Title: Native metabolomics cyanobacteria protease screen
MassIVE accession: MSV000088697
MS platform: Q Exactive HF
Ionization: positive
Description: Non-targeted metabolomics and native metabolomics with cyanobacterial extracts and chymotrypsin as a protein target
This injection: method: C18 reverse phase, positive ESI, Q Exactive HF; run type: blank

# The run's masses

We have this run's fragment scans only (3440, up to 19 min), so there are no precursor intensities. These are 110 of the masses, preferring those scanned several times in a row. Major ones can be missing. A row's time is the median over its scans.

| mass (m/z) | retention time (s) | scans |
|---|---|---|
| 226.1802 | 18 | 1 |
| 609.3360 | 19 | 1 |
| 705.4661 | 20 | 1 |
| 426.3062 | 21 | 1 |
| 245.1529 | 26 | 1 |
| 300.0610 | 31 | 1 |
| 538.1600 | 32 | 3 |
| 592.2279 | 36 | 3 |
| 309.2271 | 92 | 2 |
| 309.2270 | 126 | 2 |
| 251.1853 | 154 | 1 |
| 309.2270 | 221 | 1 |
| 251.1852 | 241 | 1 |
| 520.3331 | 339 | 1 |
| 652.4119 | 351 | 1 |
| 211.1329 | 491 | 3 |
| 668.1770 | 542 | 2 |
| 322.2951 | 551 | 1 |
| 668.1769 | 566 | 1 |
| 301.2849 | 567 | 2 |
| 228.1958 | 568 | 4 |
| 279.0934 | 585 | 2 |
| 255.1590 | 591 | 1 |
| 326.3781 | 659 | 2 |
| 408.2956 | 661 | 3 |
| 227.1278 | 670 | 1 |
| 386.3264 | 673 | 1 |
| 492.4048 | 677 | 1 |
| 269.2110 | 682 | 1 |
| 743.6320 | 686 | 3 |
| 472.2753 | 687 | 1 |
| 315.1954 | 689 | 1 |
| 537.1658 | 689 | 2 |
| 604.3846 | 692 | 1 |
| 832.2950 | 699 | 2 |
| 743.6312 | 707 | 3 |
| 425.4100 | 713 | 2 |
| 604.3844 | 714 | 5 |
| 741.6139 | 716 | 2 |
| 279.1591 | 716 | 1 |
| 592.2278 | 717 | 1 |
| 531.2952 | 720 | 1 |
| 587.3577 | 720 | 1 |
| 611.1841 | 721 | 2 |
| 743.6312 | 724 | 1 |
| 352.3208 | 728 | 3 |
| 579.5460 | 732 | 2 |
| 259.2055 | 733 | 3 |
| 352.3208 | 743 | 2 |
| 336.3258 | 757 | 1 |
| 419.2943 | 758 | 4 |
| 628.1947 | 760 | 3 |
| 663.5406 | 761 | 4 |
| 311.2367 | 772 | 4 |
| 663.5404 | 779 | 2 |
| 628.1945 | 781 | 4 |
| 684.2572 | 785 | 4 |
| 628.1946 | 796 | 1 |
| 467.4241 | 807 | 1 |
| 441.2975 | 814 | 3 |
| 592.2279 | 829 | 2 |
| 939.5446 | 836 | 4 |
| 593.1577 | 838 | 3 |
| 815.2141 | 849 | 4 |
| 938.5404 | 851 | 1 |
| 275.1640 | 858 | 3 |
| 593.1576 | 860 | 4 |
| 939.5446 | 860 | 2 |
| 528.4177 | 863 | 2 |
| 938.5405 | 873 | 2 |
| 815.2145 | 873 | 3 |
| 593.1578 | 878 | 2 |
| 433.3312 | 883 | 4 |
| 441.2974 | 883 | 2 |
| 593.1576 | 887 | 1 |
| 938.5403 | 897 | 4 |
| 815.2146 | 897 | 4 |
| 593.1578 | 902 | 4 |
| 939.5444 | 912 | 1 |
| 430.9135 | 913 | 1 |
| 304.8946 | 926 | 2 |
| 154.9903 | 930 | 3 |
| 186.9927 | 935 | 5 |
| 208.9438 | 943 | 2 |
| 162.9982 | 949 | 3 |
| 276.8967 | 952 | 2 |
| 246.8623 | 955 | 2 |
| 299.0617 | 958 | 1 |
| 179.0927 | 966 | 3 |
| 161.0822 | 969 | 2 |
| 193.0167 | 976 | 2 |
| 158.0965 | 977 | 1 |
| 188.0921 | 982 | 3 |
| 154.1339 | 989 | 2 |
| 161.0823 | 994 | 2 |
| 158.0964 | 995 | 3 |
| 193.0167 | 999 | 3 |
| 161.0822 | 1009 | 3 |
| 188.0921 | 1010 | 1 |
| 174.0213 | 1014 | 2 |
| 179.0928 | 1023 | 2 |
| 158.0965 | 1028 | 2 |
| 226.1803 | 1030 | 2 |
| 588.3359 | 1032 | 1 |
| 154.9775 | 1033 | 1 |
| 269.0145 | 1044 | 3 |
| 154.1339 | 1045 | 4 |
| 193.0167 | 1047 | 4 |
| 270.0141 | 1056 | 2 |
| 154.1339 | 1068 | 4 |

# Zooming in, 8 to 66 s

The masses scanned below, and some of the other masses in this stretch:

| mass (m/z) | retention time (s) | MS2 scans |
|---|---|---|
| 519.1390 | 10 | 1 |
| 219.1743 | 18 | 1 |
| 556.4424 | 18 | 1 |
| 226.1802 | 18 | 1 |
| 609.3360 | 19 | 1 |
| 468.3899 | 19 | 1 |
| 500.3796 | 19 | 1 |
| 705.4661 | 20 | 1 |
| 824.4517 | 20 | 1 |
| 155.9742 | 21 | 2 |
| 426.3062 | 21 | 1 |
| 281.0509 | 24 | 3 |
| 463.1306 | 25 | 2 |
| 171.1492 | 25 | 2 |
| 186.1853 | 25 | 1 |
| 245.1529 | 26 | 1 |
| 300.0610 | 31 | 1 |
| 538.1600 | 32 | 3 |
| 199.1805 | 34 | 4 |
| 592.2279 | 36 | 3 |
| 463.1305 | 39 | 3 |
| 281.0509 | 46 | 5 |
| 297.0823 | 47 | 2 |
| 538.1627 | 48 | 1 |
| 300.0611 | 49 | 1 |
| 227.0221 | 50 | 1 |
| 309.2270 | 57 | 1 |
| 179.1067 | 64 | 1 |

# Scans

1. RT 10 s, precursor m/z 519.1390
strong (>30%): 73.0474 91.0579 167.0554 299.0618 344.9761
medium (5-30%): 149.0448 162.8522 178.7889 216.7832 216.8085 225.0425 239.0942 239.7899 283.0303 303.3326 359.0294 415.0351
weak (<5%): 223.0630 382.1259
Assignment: Likely siloxane background ion. (p = 0.95)

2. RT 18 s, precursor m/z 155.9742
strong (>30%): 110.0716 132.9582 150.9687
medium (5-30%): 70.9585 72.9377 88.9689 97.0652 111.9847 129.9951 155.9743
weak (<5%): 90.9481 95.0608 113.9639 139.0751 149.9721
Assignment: Likely inorganic or metal-containing ion. (p = 0.80)

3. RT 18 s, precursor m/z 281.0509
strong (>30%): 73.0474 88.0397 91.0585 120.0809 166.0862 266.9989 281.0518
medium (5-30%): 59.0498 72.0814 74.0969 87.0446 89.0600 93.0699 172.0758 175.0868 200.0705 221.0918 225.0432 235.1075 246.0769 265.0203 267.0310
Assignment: Fragments with one fitting formula: 89.0600 C4H9O2+, 88.0397 C3H6NO2+, 87.0446 C4H7O2+, 74.0969 C4H12N+, 72.0814 C4H10N+, 59.0498 C3H7O+. No confident formula. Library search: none.

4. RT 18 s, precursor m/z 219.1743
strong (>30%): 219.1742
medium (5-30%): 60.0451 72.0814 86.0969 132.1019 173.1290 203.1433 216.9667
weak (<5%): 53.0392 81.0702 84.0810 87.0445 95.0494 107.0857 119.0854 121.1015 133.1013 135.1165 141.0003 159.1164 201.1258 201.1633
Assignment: Fragments with one fitting formula: 135.1165 C10H15+, 133.1013 C10H13+, 121.1015 C9H13+, 119.0854 C9H11+, 107.0857 C8H11+, 95.0494 C6H7O+, 81.0702 C6H9+, 53.0392 C4H5+. No confident formula. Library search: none.

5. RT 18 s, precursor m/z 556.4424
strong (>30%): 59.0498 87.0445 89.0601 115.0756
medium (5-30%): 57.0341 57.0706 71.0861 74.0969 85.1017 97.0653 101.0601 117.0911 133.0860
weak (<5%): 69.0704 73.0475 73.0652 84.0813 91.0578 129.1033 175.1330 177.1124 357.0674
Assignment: Tentative composition C28H62NO9+. (p = 0.69). Likely class: Organooxygen compounds.
Fragment ions:
- 57.0341 C3H5O+
- 57.0706 C4H9+
- 59.0498 C3H7O+
- 69.0704 C5H9+
- 71.0861 C5H11+
- 85.1017 C6H13+
- 87.0445 C4H7O2+
- 89.0601 C4H9O2+
- 97.0653 C6H9O+
- 101.0601 C5H9O2+
- 115.0756 C6H11O2+
- 117.0911 C6H13O2+
- 133.0860 C6H13O3+
- 175.1330 C9H19O3+
- 177.1124 C8H17O4+
Structure candidates for C28H58O9 [M+NH4]+, most likely first:
- Octaethylene glycol monododecyl ether, CCCCCCCCCCCCOCCOCCOCCOCCOCCOCCOCCOCCO 0.47
- not listed 0.53

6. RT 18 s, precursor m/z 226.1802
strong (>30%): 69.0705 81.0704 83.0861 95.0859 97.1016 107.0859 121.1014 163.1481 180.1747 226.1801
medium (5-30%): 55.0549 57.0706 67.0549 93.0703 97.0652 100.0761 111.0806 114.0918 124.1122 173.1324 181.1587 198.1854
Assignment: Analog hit: FA 13:1;O2 | [M+H-H2O]+ | delta -0.9840 | +HN -O. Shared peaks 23, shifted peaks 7. Ion formula C13H24NO2+. Probably O replaced by NH (such as acid to amide); the site is not known. The formula is firmer than the structure.
Fragment ions:
- 55.0549 C4H7+
- 57.0706 C4H9+
- 67.0549 C5H7+
- 69.0705 C5H9+
- 81.0704 C6H9+
- 83.0861 C6H11+
- 93.0703 C7H9+
- 95.0859 C7H11+
- 97.0652 C6H9O+
- 97.1016 C7H13+
- 100.0761 C5H10NO+
- 107.0859 C8H11+
- 111.0806 C7H11O+
- 114.0918 C6H12NO+
- 121.1014 C9H13+
- 124.1122 C8H14N+
- 163.1481 C12H19+ loss of CH5NO2
- 180.1747 C12H22N+ loss of CH2O2
- 181.1587 C12H21O+ loss of CH3NO
- 226.1801 C13H24NO2+ precursor

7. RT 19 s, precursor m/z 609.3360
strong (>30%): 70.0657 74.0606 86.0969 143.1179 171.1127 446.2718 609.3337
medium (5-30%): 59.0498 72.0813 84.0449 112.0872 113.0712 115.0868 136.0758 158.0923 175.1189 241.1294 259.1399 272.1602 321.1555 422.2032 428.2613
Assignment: C27H45N8O8+; most likely C27H44N8O8 as [M+H]+. No structure assigned. (p = 0.98). Likely class: Polypeptides.
Fragment ions:
- 59.0498 C3H7O+
- 70.0657 C4H8N+
- 72.0813 C4H10N+
- 74.0606 C3H8NO+
- 84.0449 C4H6NO+
- 86.0969 C5H12N+
- 112.0872 C5H10N3+
- 113.0712 C5H9N2O+
- 115.0868 C5H11N2O+
- 136.0758 C8H10NO+
- 143.1179 C7H15N2O+
- 158.0923 C6H12N3O2+
- 171.1127 C8H15N2O2+
- 175.1189 C6H15N4O2+
- 259.1399 C10H19N4O4+
- 272.1602 C12H22N3O4+
- 428.2613 C18H34N7O5+
- 446.2718 C18H36N7O6+
- 609.3337 C27H45N8O8+ precursor
Structure candidates for C27H44N8O8 [M+H]+, most likely first:
- CC(C)CC(NC(=O)CN)C(=O)NC(C(=O)NC(CCCNC(=N)N)C(=O)NC(Cc1ccc(O)cc1)C(=O)O)C(C)O (in silico) 0.17
- not listed 0.83

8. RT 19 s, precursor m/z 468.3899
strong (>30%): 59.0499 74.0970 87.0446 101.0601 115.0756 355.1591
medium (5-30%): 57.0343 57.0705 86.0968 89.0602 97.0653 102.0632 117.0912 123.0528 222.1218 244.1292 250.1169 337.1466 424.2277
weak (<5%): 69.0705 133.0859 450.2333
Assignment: Fragments with one fitting formula: 117.0912 C6H13O2+, 115.0756 C6H11O2+, 101.0601 C5H9O2+, 97.0653 C6H9O+, 89.0602 C4H9O2+, 87.0446 C4H7O2+, 86.0968 C5H12N+, 74.0970 C4H12N+, 59.0499 C3H7O+, 57.0705 C4H9+, 57.0343 C3H5O+. No confident formula. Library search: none.

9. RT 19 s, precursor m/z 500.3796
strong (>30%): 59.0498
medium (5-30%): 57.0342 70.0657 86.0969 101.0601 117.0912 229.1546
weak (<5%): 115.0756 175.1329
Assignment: [M+NH4]+ of C24H50O9: PPG (8), CC(O)COC(C)COC(C)COC(C)COC(C)COC(C)COC(C)COC(C)CO, or an isomer much like it. (p = 0.96). Likely class: Organooxygen compounds.
Fragment ions:
- 57.0342 C3H5O+
- 59.0498 C3H7O+
- 101.0601 C5H9O2+
- 117.0912 C6H13O2+
- 175.1329 C9H19O3+
Structure candidates for C24H50O9 [M+NH4]+, most likely first:
- PPG (8), CC(O)COC(C)COC(C)COC(C)COC(C)COC(C)COC(C)COC(C)CO 0.35
- CC(O)COC(C)COC(C)COC(C)COCC(C)OCC(C)OCC(C)OCC(C)O 0.06
- not listed 0.59

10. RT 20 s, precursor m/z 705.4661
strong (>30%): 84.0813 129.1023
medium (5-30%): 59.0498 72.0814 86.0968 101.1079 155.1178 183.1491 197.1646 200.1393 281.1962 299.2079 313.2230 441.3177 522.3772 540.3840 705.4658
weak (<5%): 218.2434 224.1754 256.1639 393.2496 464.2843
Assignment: Fragments with one fitting formula: 101.1079 C5H13N2+, 86.0968 C5H12N+, 84.0813 C5H10N+, 72.0814 C4H10N+, 59.0498 C3H7O+. No confident formula. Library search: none.

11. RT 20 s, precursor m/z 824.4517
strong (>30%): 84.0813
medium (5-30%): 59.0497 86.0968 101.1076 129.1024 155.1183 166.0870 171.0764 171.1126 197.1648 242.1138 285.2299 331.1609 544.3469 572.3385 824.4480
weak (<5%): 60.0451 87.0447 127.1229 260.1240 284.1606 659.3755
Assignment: Fragments with one fitting formula: 171.0764 C7H11N2O3+, 155.1183 C8H15N2O+, 101.1076 C5H13N2+, 86.0968 C5H12N+, 84.0813 C5H10N+, 59.0497 C3H7O+. No confident formula. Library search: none.

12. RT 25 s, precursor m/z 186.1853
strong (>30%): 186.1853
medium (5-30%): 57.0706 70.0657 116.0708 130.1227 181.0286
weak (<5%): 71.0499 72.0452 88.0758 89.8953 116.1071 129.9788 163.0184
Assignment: C11H24NO+; most likely C11H23NO as [M+H]+. No structure assigned. (p = 0.97).
Fragment ions:
- 57.0706 C4H9+
- 70.0657 C4H8N+
- 71.0499 C4H7O+
- 72.0452 C3H6NO+
- 88.0758 C4H10NO+ loss of C7H14
- 116.1071 C6H14NO+ loss of C5H10
- 130.1227 C7H16NO+ loss of C4H8
- 186.1853 C11H24NO+ precursor

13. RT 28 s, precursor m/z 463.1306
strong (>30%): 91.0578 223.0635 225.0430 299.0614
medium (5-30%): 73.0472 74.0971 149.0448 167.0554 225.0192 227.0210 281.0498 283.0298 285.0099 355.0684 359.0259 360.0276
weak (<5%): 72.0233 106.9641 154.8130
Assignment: Likely siloxane background ion. (p = 0.90)

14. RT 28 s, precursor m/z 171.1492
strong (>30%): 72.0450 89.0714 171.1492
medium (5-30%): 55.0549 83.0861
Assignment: C9H19N2O+; most likely C9H18N2O as [M+H]+. No structure assigned. (p = 0.91).
Fragment ions:
- 55.0549 C4H7+
- 72.0450 C3H6NO+ loss of C6H13N
- 83.0861 C6H11+ loss of C3H8N2O
- 89.0714 C3H9N2O+ loss of C6H10
- 171.1492 C9H19N2O+ precursor
Structure candidates for C9H18N2O [M+H]+, most likely first:
- 3-Cyclohexyl-1,1-dimethylurea, CN(C)C(=O)NC1CCCCC1 0.28
- not listed 0.72

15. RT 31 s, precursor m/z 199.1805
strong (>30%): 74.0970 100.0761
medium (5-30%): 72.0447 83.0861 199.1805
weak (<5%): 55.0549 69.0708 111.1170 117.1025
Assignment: C11H23N2O+; most likely C11H22N2O as [M+H]+. No structure assigned. (p = 0.96). Likely class: Organic carbonic acids and derivatives.
Fragment ions:
- 72.0447 C3H6NO+
- 74.0970 C4H12N+
- 83.0861 C6H11+
- 100.0761 C5H10NO+ loss of C6H13N
- 199.1805 C11H23N2O+ precursor
Structure candidates for C11H22N2O [M+H]+, most likely first:
- 3-cyclohexyl-1,1-diethylurea, CCN(CC)C(=O)NC1CCCCC1 0.20
- not listed 0.80

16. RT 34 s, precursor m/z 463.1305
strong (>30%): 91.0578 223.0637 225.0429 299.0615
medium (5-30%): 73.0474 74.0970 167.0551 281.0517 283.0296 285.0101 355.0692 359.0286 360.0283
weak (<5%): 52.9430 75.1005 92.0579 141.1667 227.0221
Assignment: Likely siloxane background ion. (p = 0.90)

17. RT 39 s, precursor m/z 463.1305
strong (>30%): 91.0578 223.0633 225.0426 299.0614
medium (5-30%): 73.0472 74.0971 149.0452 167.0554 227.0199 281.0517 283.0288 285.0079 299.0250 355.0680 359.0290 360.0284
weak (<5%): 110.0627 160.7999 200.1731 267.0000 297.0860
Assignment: Likely siloxane background ion. (p = 0.92)

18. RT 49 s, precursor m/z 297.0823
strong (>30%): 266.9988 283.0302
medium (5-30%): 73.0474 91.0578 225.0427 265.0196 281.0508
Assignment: Probably not a sample metabolite as such: iron adduct ion, FeC10H25O4S+. (p = 0.68)

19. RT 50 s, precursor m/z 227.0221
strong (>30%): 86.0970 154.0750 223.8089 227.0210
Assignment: Likely inorganic or metal-containing ion. A better scan would help confirm this. (p = 0.78)

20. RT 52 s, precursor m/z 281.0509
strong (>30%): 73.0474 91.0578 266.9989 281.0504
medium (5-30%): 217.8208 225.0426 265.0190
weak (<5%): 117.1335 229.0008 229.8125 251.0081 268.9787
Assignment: Likely siloxane background ion. (p = 0.95)

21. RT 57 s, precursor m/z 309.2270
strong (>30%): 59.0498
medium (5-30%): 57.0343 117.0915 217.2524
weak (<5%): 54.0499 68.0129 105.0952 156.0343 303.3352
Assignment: C15H33O6+; most likely C15H32O6 as [M+H]+. No structure assigned. (p = 0.97). Likely class: Organooxygen compounds.
Fragment ions:
- 57.0343 C3H5O+
- 59.0498 C3H7O+
- 117.0915 C6H13O2+
Structure candidates for C15H32O6 [M+H]+, most likely first:
- PPG (5), CC(O)COC(C)COC(C)COC(C)COC(C)CO 0.28
- CC(O)COCC(C)OC(C)COCC(C)OC(C)CO 0.08
- CC(O)COC(C)COCC(C)OCC(C)OCC(C)O 0.04
- OCCCOCCCOCCCOCCCOCCCO 0.03
- not listed 0.57

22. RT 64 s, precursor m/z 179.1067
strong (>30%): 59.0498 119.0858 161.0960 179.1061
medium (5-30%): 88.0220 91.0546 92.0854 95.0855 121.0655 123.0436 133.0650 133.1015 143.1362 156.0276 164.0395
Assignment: Ion formula C11H15O2+; adduct and structure open. (p = 1.00).
Fragment ions:
- 59.0498 C3H7O+
- 91.0546 C7H7+ loss of C4H8O2
- 95.0855 C7H11+ loss of C4H4O2
- 119.0858 C9H11+ loss of C2H4O2
- 121.0655 C8H9O+ loss of C3H6O
- 123.0436 C7H7O2+ loss of C4H8
- 133.0650 C9H9O+ loss of C2H6O
- 133.1015 C10H13+ loss of CH2O2
- 161.0960 C11H13O+ loss of H2O
- 179.1061 C11H15O2+ precursor

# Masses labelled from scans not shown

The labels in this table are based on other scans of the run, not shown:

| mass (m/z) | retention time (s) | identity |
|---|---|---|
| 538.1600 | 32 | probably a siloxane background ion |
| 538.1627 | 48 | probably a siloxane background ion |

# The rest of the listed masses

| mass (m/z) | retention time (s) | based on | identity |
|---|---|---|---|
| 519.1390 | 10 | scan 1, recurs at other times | probably a siloxane background ion (perhaps background, or a peak's tail) |
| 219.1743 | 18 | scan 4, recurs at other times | not assigned (perhaps background, or a peak's tail) |
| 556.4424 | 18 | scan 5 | tentatively C28H62NO9+ |
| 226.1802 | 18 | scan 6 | C13H24NO2+ |
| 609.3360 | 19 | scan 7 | probably C27H44N8O8 [M+H]+ |
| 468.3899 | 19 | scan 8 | not assigned |
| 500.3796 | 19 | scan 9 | PPG (8) or an isomer, C24H50O9 [M+NH4]+, usually a lab contaminant |
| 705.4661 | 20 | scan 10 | not assigned |
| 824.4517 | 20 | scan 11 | not assigned |
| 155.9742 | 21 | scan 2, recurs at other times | probably an inorganic or metal-containing ion (perhaps background, or a peak's tail) |
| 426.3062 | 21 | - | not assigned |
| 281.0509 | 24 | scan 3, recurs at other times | not assigned (perhaps background, or a peak's tail) |
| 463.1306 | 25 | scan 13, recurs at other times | probably a siloxane background ion (perhaps background, or a peak's tail) |
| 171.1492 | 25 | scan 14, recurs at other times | probably C9H18N2O [M+H]+ (perhaps background, or a peak's tail) |
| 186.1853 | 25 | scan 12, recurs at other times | probably C11H23NO [M+H]+ (perhaps background, or a peak's tail) |
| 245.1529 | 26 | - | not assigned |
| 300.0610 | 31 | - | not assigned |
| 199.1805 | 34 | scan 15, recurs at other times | probably C11H22N2O [M+H]+ (perhaps background, or a peak's tail) |
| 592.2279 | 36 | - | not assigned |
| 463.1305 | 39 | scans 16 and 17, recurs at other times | probably a siloxane background ion (perhaps background, or a peak's tail) |
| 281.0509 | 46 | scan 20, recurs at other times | probably a siloxane background ion (perhaps background, or a peak's tail) |
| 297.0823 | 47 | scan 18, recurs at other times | probably an iron adduct ion (perhaps background, or a peak's tail) |
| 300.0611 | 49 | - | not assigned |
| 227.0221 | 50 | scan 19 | probably an inorganic or metal-containing ion |
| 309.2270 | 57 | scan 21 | probably C15H32O6 [M+H]+ |
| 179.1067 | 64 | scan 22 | C11H15O2+ |